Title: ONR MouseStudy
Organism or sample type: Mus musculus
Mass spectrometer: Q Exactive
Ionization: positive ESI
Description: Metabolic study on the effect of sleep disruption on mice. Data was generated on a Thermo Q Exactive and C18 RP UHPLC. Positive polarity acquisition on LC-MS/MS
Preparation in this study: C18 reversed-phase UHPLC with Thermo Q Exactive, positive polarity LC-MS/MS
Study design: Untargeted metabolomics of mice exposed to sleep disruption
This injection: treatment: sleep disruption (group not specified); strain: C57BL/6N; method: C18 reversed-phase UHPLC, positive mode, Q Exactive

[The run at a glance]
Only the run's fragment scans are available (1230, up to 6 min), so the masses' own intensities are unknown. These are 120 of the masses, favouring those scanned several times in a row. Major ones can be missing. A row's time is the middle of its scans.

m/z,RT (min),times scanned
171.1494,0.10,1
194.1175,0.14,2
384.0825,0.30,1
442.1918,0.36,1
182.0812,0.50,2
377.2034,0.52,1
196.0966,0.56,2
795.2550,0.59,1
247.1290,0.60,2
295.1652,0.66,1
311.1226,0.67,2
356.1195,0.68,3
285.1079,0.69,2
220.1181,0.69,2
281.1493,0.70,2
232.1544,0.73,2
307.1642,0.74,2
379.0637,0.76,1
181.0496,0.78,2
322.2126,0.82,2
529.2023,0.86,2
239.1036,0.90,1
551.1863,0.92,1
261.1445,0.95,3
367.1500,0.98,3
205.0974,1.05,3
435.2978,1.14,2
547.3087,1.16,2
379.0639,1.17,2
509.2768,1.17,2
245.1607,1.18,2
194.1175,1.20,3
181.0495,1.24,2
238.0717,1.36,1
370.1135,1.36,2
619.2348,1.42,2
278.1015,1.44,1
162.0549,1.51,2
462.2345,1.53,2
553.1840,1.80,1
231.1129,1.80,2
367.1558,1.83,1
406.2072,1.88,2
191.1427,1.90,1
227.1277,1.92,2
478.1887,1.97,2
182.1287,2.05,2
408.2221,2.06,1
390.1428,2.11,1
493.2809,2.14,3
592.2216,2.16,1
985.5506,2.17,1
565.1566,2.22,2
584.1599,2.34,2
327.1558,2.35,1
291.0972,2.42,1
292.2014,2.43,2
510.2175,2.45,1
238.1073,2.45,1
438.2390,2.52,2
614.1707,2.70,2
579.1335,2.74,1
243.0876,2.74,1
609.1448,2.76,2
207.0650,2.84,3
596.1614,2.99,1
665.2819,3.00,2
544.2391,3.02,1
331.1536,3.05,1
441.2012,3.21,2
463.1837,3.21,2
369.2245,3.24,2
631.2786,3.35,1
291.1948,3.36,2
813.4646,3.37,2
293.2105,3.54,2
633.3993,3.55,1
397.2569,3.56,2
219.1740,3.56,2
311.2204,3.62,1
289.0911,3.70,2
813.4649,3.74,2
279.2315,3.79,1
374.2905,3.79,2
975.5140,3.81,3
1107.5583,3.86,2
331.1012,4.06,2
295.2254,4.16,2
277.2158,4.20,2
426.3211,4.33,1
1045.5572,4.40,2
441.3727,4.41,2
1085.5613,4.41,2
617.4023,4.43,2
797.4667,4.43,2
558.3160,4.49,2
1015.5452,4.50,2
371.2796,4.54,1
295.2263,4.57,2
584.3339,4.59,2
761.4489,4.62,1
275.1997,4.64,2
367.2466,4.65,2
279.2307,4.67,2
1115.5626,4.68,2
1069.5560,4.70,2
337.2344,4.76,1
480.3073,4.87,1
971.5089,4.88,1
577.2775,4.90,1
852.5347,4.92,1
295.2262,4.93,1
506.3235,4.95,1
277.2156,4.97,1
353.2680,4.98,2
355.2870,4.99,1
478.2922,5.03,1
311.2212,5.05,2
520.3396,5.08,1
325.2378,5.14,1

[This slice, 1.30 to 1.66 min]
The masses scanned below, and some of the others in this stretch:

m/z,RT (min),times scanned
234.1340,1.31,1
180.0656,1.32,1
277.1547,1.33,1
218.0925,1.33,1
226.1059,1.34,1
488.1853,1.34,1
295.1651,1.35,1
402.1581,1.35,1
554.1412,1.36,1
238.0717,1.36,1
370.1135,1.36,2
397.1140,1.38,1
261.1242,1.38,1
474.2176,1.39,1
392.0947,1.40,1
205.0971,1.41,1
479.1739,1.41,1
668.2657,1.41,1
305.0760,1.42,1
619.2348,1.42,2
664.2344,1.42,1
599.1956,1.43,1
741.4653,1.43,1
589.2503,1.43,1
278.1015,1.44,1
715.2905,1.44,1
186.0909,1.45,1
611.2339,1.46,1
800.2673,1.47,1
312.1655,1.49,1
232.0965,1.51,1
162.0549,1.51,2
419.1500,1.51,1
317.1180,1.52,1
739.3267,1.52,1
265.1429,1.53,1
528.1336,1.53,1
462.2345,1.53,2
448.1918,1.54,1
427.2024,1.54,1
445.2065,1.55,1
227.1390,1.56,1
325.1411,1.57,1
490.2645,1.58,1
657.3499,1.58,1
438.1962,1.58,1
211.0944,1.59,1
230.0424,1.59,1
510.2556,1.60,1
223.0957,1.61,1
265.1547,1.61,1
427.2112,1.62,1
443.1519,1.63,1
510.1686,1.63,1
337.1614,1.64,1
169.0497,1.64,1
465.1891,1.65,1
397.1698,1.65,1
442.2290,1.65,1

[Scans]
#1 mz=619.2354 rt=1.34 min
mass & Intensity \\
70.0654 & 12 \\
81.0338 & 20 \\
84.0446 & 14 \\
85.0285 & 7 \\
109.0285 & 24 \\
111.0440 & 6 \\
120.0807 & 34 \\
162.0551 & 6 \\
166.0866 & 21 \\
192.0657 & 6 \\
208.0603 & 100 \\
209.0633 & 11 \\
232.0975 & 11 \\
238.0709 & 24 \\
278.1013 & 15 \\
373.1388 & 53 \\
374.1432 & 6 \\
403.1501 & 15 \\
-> C26H39N2O15+; most likely C26H38N2O15 as [M+H]+. No structure assigned. Confidence 0.74.
Annotated peaks: 373.1388 C16H23NO9+•; 278.1013 C14H16NO5+; 238.0709 C11H12NO5+; 232.0975 C13H14NO3+; 208.0603 C10H10NO4+; 192.0657 C10H10NO3+; 166.0866 C9H12NO2+; 162.0551 C9H8NO2+; 120.0807 C8H10N+; 111.0440 C6H7O2+; 109.0285 C6H5O2+; 85.0285 C4H5O2+; 84.0446 C4H6NO+; 81.0338 C5H5O+; 70.0654 C4H8N+

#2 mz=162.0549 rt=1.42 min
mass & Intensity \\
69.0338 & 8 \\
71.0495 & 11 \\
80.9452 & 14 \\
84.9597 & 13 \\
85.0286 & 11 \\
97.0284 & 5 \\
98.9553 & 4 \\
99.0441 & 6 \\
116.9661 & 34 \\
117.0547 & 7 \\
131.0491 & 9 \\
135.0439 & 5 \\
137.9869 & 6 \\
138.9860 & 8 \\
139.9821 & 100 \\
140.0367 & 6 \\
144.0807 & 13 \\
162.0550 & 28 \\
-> Ion formula probably C9H8NO2+. May be an in-source fragment. Some main peaks are unassigned, so the spectrum may be mixed.

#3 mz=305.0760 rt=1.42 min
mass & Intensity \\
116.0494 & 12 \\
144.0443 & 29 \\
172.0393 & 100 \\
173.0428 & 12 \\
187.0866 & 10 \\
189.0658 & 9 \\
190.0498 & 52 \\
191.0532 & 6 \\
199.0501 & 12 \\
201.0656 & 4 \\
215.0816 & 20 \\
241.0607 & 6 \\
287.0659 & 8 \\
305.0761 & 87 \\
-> [M+H]+ of C14H12N2O6; a weak lead is 2-(2-oxo-1,2-dihydroquinoline-4-carboxamido)succinic acid, O=C(O)CC(NC(=O)c1cc(O)nc2ccccc12)C(=O)O or something close to it. Confidence 0.51.
Annotated peaks: 305.0761 C14H13N2O6+ (precursor); 287.0659 C14H11N2O5+; 241.0607 C13H9N2O3+; 215.0816 C12H11N2O2+; 201.0656 C11H9N2O2+; 199.0501 C11H7N2O2+; 190.0498 C10H8NO3+; 189.0658 C10H9N2O2+; 187.0866 C11H11N2O+; 172.0393 C10H6NO2+; 144.0443 C9H6NO+; 116.0494 C8H6N+
Structure candidates for C14H12N2O6 [M+H]+, most likely first: 2-(2-oxo-1,2-dihydroquinoline-4-carboxamido)succinic acid, O=C(O)CC(NC(=O)c1cc(O)nc2ccccc12)C(=O)O, p=0.30; not listed, p=0.70

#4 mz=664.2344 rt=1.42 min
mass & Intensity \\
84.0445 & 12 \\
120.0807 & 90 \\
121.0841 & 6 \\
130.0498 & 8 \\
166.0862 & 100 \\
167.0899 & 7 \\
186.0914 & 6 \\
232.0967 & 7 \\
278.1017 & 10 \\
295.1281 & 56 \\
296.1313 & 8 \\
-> C29H35N7NaO10+; most likely C29H35N7O10 as [M+Na]+. No structure assigned. This ion alone may not settle the call. Confidence 0.88.
Annotated peaks: 232.0967 C13H14NO3+; 186.0914 C12H12NO+; 166.0862 C9H12NO2+; 130.0498 C5H8NO3+; 120.0807 C8H10N+; 84.0445 C4H6NO+

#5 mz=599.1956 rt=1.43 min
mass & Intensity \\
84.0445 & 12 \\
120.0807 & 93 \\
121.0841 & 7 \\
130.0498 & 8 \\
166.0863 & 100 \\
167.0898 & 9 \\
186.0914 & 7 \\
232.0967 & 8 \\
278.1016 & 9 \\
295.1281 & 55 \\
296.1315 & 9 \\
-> Small ions: 130.0498 C5H8NO3+, 120.0807 C8H10N+, 84.0445 C4H6NO+. Commonly read as 120.0807 (phenylalanine immonium), though other structures fit.

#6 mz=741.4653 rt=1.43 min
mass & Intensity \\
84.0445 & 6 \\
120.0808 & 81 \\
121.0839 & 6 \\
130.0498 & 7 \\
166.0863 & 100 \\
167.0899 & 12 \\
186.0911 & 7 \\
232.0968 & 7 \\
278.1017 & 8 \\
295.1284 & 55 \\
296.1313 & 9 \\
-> Small ions: 130.0498 C5H8NO3+, 120.0808 C8H10N+, 84.0445 C4H6NO+. Commonly read as 120.0808 (phenylalanine immonium), though other structures fit.

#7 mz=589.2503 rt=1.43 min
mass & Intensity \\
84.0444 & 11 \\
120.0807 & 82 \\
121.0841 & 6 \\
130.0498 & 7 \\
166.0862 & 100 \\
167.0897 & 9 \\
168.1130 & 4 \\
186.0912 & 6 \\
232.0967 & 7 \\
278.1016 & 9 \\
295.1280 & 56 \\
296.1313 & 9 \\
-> Composition C28H37N4O10+; not identified further. Confidence 1.00.
Annotated peaks: 295.1280 C14H19N2O5+; 278.1016 C14H16NO5+; 232.0967 C13H14NO3+; 186.0912 C12H12NO+; 168.1130 C8H14N3O+; 166.0862 C9H12NO2+; 130.0498 C5H8NO3+; 120.0807 C8H10N+; 84.0444 C4H6NO+

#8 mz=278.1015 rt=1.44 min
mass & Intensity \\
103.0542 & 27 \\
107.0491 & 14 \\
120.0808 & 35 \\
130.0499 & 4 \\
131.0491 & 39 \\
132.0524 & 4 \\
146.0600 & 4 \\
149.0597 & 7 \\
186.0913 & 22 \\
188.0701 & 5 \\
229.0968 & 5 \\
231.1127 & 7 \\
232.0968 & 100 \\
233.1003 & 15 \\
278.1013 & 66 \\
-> Composition C14H16NO5+; not identified further. Confidence 1.00.
Annotated peaks: 278.1013 C14H16NO5+ (precursor); 232.0968 C13H14NO3+; 188.0701 C11H10NO2+; 186.0913 C12H12NO+; 149.0597 C9H9O2+; 146.0600 C9H8NO+; 131.0491 C9H7O+; 130.0499 C5H8NO3+; 120.0808 C8H10N+; 107.0491 C7H7O+; 103.0542 C8H7+

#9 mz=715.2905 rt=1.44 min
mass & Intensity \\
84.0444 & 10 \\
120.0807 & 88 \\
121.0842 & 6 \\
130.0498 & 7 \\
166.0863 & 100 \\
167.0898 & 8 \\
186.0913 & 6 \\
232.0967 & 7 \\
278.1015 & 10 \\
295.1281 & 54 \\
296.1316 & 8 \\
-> Candidate ion formulas, none certain: C24H51N4O18S+, score 0.86. Assuming C24H51N4O18S+: assigned ions: 232.0967 C13H14NO3+, 186.0913 C12H12NO+, 166.0863 C9H12NO2+, 130.0498 C5H8NO3+, 120.0807 C8H10N+, 84.0444 C4H6NO+.

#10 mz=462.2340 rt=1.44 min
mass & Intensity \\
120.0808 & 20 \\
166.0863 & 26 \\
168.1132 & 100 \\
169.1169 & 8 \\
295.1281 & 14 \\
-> Ion formula probably C21H36NO10+. A better scan would help confirm this.

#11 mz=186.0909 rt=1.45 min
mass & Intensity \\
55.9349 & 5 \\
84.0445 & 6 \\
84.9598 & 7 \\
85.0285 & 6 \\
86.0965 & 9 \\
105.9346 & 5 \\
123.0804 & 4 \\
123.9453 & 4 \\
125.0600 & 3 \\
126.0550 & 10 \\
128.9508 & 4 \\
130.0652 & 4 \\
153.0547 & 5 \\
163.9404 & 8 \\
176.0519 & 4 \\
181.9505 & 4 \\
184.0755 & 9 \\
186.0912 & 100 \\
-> Small ions: 130.0652 C9H8N+, 125.0600 C7H9O2+, 84.0445 C4H6NO+. Commonly read as 130.0652 (indole methylene), 84.0445 (glutamate or glutamine fragment), though other structures fit.

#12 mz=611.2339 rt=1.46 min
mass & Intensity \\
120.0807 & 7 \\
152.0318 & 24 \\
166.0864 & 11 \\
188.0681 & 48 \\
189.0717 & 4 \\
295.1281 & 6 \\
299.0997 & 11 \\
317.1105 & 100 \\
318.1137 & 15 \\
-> Composition C28H36N4NaO10+; not identified further. Confidence 0.98. Likely class: Carboxylic acids and derivatives.
Annotated peaks: 188.0681 C9H11NNaO2+; 166.0864 C9H12NO2+; 152.0318 C5H7NNaO3+; 120.0807 C8H10N+

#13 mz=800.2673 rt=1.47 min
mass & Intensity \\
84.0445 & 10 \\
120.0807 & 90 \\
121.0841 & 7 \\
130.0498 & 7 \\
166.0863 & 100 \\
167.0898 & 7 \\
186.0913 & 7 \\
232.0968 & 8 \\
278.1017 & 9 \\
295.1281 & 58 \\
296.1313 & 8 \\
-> Small ions: 130.0498 C5H8NO3+, 120.0807 C8H10N+, 84.0445 C4H6NO+. Commonly read as 120.0807 (phenylalanine immonium), though other structures fit.

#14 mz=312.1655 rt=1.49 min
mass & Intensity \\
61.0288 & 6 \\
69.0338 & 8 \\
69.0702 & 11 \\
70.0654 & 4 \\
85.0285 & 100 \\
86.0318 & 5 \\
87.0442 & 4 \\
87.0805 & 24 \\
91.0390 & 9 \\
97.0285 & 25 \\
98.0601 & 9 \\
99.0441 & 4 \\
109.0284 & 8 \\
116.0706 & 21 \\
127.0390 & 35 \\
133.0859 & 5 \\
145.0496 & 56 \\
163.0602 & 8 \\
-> Composition C12H26NO8+; not identified further. Confidence 1.00.
Annotated peaks: 163.0602 C6H11O5+; 145.0496 C6H9O4+; 133.0859 C6H13O3+; 127.0390 C6H7O3+; 109.0284 C6H5O2+; 99.0441 C5H7O2+; 97.0285 C5H5O2+; 91.0390 C3H7O3+; 87.0805 C5H11O+; 87.0442 C4H7O2+; 85.0285 C4H5O2+; 69.0702 C5H9+; 69.0338 C4H5O+; 61.0288 C2H5O2+

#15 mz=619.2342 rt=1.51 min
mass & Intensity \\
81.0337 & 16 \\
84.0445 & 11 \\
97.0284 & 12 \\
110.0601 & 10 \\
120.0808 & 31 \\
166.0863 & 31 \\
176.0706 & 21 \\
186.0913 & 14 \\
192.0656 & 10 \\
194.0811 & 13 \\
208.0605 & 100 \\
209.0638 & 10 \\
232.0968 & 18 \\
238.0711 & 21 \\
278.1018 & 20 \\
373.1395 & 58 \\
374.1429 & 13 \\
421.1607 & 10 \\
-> C26H39N2O15+; most likely C26H38N2O15 as [M+H]+. No structure assigned. Confidence 0.76.
Annotated peaks: 421.1607 C20H25N2O8+; 278.1018 C14H16NO5+; 238.0711 C11H12NO5+; 232.0968 C13H14NO3+; 208.0605 C10H10NO4+; 194.0811 C10H12NO3+; 192.0656 C10H10NO3+; 186.0913 C12H12NO+; 176.0706 C10H10NO2+; 166.0863 C9H12NO2+; 120.0808 C8H10N+; 110.0601 C6H8NO+; 97.0284 C5H5O2+; 84.0445 C4H6NO+; 81.0337 C5H5O+

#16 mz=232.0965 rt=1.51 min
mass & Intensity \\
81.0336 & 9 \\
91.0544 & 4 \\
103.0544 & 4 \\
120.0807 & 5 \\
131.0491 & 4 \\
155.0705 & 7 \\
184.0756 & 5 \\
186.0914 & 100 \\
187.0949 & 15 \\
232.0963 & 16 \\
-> Composition C13H14NO3+; not identified further. Confidence 0.99.
Annotated peaks: 232.0963 C13H14NO3+ (precursor); 186.0914 C12H12NO+; 184.0756 C12H10NO+; 155.0705 C8H11O3+; 131.0491 C9H7O+; 120.0807 C8H10N+; 103.0544 C8H7+; 91.0544 C7H7+; 81.0336 C5H5O+

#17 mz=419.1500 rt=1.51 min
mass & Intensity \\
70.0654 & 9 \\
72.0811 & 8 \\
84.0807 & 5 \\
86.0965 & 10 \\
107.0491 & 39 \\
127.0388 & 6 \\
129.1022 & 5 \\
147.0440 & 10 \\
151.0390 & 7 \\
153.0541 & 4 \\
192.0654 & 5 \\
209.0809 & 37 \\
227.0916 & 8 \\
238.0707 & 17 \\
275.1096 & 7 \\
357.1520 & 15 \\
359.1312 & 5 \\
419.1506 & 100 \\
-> Small ions: 86.0965 C5H12N+, 84.0807 C5H10N+, 72.0811 C4H10N+, 70.0654 C4H8N+. Commonly read as 86.0965 (leucine or isoleucine immonium), 70.0654 (proline immonium), though other structures fit.

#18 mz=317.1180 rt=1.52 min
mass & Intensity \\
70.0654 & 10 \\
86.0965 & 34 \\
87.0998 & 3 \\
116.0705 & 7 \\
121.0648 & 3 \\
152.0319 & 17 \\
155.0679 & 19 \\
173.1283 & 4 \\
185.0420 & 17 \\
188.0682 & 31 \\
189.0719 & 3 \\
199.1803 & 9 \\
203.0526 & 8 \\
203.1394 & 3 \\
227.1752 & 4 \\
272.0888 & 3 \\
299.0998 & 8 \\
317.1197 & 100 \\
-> Small ions: 116.0705 C5H10NO2+, 86.0965 C5H12N+, 70.0654 C4H8N+. Commonly read as 86.0965 (leucine or isoleucine immonium), 70.0654 (proline immonium), though other structures fit.

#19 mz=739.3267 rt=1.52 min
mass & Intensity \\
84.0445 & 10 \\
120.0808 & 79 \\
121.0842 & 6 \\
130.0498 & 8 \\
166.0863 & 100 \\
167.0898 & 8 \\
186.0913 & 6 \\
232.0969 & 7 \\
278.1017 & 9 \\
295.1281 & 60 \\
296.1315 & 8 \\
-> Candidate ion formulas, none certain: C27H55N4O17S+, score 0.87. Assuming C27H55N4O17S+: assigned ions: 278.1017 C14H16NO5+, 232.0969 C13H14NO3+, 186.0913 C12H12NO+, 166.0863 C9H12NO2+, 130.0498 C5H8NO3+, 120.0808 C8H10N+, 84.0445 C4H6NO+.

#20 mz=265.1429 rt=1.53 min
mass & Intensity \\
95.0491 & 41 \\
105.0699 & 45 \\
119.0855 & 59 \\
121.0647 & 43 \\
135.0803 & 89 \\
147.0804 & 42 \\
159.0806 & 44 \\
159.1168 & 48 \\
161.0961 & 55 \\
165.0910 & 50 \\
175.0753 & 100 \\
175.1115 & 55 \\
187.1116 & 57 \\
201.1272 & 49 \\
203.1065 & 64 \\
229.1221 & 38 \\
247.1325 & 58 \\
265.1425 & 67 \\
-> The ion is best explained as C15H21O4+.
Annotated peaks: 265.1425 C15H21O4+ (precursor); 247.1325 C15H19O3+; 229.1221 C15H17O2+; 203.1065 C13H15O2+; 201.1272 C14H17O+; 187.1116 C13H15O+; 175.1115 C12H15O+; 175.0753 C11H11O2+; 165.0910 C10H13O2+; 161.0961 C11H13O+; 159.1168 C12H15+; 159.0806 C11H11O+; 147.0804 C10H11O+; 135.0803 C9H11O+; 121.0647 C8H9O+; 119.0855 C9H11+; 105.0699 C8H9+; 95.0491 C6H7O+

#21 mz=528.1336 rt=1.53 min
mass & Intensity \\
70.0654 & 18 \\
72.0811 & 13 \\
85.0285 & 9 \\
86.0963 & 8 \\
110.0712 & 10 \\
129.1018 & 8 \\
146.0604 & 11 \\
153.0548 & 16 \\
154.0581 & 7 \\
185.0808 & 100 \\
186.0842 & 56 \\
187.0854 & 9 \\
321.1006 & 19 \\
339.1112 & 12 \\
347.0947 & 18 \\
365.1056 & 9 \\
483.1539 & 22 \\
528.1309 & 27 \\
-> C20H27NNaO14+; most likely C20H27NO14 as [M+Na]+. No structure assigned. A better scan would help confirm this. Confidence 0.84.
Annotated peaks: 528.1309 C20H27NNaO14+ (precursor); 347.0947 C12H20NaO10+; 339.1112 C19H17NO5+•; 321.1006 C19H15NO4+•; 185.0808 C9H13O4+; 153.0548 C8H9O3+; 146.0604 C9H8NO+; 86.0963 C5H12N+; 85.0285 C4H5O2+; 72.0811 C4H10N+; 70.0654 C4H8N+
Structure candidates for C20H27NO14 [M+Na]+, most likely first: DIBOA + O-Hex-Hex, O=C1C(OC2OC(CO)C(OC3OC(CO)C(O)C(O)C3O)C(O)C2O)Oc2ccccc2N1O, p=0.16; O=C1C(OC2OC(COC3OC(CO)C(O)C(O)C3O)C(O)C(O)C2O)Oc2ccccc2N1O (in silico), p=0.07; not listed, p=0.77

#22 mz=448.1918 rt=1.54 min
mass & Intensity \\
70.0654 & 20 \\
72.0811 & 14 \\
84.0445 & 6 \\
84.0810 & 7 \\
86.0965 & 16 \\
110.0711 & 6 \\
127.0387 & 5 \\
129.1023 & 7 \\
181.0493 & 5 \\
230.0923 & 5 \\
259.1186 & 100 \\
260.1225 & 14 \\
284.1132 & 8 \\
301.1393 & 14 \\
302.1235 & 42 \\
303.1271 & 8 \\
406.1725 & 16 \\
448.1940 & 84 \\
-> C19H26N7O6+; most likely C19H25N7O6 as [M+H]+. No structure assigned. Confidence 0.88.
Annotated peaks: 448.1940 C19H26N7O6+ (precursor); 406.1725 C18H24N5O6+; 302.1235 C14H16N5O3+; 230.0923 C12H12N3O2+; 181.0493 C9H9O4+; 129.1023 C6H13N2O+; 127.0387 C6H7O3+; 110.0711 C5H8N3+; 86.0965 C5H12N+; 84.0810 C5H10N+; 84.0445 C4H6NO+; 72.0811 C4H10N+; 70.0654 C4H8N+
Structure candidates for C19H25N7O6 [M+H]+, most likely first: NC1=NC2NCC(CNc3ccc(C(=O)NC(CCC(=O)O)C(=O)O)cc3)NC2C(=O)N1, p=0.13; NC1(CNc2ccc(C(=O)NC(CCC(=O)O)C(=O)O)cc2)NC(=O)C2=C(NCCN2)N1, p=0.03; not listed, p=0.84

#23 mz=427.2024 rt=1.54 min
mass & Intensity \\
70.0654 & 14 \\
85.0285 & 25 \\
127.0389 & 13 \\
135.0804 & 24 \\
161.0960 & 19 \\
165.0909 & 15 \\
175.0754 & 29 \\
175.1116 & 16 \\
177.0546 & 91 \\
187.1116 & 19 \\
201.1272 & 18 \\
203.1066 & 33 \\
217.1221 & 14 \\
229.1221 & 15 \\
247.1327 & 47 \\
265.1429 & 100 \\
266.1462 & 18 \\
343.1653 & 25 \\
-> Small ions: 85.0285 C4H5O2+, 70.0654 C4H8N+.

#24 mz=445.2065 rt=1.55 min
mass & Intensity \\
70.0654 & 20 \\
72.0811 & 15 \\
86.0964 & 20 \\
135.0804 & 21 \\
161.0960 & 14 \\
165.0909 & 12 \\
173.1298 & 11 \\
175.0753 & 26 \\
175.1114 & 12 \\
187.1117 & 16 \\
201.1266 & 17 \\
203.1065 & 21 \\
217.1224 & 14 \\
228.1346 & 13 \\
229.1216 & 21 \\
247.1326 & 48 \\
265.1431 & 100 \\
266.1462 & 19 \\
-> Mass differences fit C6H12O6 to 265.1431. Small ions: 86.0964 C5H12N+, 72.0811 C4H10N+, 70.0654 C4H8N+. Commonly read as 86.0964 (leucine or isoleucine immonium), 70.0654 (proline immonium), though other structures fit.

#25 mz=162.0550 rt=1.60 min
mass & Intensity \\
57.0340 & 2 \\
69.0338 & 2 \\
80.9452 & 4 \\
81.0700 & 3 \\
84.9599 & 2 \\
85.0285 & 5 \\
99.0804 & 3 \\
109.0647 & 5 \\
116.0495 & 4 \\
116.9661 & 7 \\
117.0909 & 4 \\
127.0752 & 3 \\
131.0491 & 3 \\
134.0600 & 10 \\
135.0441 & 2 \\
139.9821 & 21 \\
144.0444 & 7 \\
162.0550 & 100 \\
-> C9H8NO2+; most likely C9H7NO2 as [M+H]+. No structure assigned.

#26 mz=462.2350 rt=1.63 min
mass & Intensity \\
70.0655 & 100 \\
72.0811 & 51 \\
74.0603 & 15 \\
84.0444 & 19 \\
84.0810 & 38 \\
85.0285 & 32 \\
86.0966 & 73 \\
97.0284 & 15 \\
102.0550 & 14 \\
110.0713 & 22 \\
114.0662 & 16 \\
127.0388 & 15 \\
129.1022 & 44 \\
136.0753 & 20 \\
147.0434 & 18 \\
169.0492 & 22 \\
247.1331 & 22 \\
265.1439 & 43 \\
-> Small ions: 102.0550 C4H8NO2+, 86.0966 C5H12N+, 85.0285 C4H5O2+, 84.0810 C5H10N+, 84.0444 C4H6NO+, 74.0603 C3H8NO+, 72.0811 C4H10N+, 70.0655 C4H8N+. Commonly read as 86.0966 (leucine or isoleucine immonium), 84.0810 (lysine or pipecolate immonium), 84.0444 (glutamate or glutamine fragment), though other structures fit.

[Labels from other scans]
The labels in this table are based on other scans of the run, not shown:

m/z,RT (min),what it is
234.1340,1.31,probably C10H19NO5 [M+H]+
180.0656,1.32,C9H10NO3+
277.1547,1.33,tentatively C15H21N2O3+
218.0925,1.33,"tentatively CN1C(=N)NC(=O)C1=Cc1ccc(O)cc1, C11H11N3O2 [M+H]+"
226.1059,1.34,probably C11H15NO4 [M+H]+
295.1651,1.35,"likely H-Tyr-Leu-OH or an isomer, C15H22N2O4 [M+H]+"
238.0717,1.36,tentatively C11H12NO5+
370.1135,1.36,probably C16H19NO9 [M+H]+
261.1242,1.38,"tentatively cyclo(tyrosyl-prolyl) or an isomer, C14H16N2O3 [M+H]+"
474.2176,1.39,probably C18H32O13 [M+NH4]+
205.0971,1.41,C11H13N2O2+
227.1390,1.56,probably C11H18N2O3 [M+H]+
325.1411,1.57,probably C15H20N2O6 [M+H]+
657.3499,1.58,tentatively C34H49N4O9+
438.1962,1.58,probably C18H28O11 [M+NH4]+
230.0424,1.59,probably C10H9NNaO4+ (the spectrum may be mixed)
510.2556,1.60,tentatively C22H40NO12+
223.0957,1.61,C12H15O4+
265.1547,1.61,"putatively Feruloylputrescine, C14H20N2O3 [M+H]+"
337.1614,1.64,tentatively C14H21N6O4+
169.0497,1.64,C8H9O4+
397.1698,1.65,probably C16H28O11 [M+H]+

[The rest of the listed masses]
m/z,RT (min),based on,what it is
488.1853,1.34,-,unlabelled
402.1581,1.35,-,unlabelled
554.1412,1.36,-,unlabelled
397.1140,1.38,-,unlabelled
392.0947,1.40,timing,probably [M+Na]+ of the molecule that gives 370.1135 (C16H19NO9)
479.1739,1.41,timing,probably [M+Na]+ of the molecule that gives 474.2176 (C18H32O13)
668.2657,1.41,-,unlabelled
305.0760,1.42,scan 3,"tentatively 2-(2-oxo-1,2-dihydroquinoline-4-carboxamido)succinic acid or an isomer, C14H12N2O6 [M+H]+"
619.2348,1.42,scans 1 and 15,probably C26H38N2O15 [M+H]+
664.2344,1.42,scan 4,probably C29H35N7O10 [M+Na]+
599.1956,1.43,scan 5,unlabelled
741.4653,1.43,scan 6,unlabelled
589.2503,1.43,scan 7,C28H37N4O10+
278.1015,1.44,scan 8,C14H16NO5+
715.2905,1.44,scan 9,unlabelled
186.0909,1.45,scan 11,unlabelled
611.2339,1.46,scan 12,C28H36N4NaO10+
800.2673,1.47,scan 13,unlabelled
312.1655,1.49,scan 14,C12H26NO8+
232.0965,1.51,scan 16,C13H14NO3+
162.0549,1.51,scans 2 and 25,probably C9H7NO2 [M+H]+
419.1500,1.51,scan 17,unlabelled
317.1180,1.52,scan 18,unlabelled
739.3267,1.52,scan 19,unlabelled
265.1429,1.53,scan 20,C15H21O4+
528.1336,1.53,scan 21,probably C20H27NO14 [M+Na]+
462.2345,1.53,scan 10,tentatively C21H36NO10+
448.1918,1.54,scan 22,probably C19H25N7O6 [M+H]+
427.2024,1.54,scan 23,unlabelled
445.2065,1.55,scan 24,unlabelled
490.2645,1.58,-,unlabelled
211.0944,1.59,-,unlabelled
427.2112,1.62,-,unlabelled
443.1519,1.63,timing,probably [M+Na]+ of the molecule that gives 438.1962 (C18H28O11)
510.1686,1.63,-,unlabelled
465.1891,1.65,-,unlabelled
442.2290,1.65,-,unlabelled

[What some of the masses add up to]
- At 1.36 min, 2 masses probably come from one molecule, C16H19NO9: 370.1135 [M+H]+ and 392.0947 [M+Na]+.
- At 1.39 min, 2 masses probably come from one molecule, C18H32O13: 474.2176 [M+NH4]+ and 479.1739 [M+Na]+.
- At 1.58 min, 2 masses probably come from one molecule, C18H28O11: 438.1962 [M+NH4]+ and 443.1519 [M+Na]+.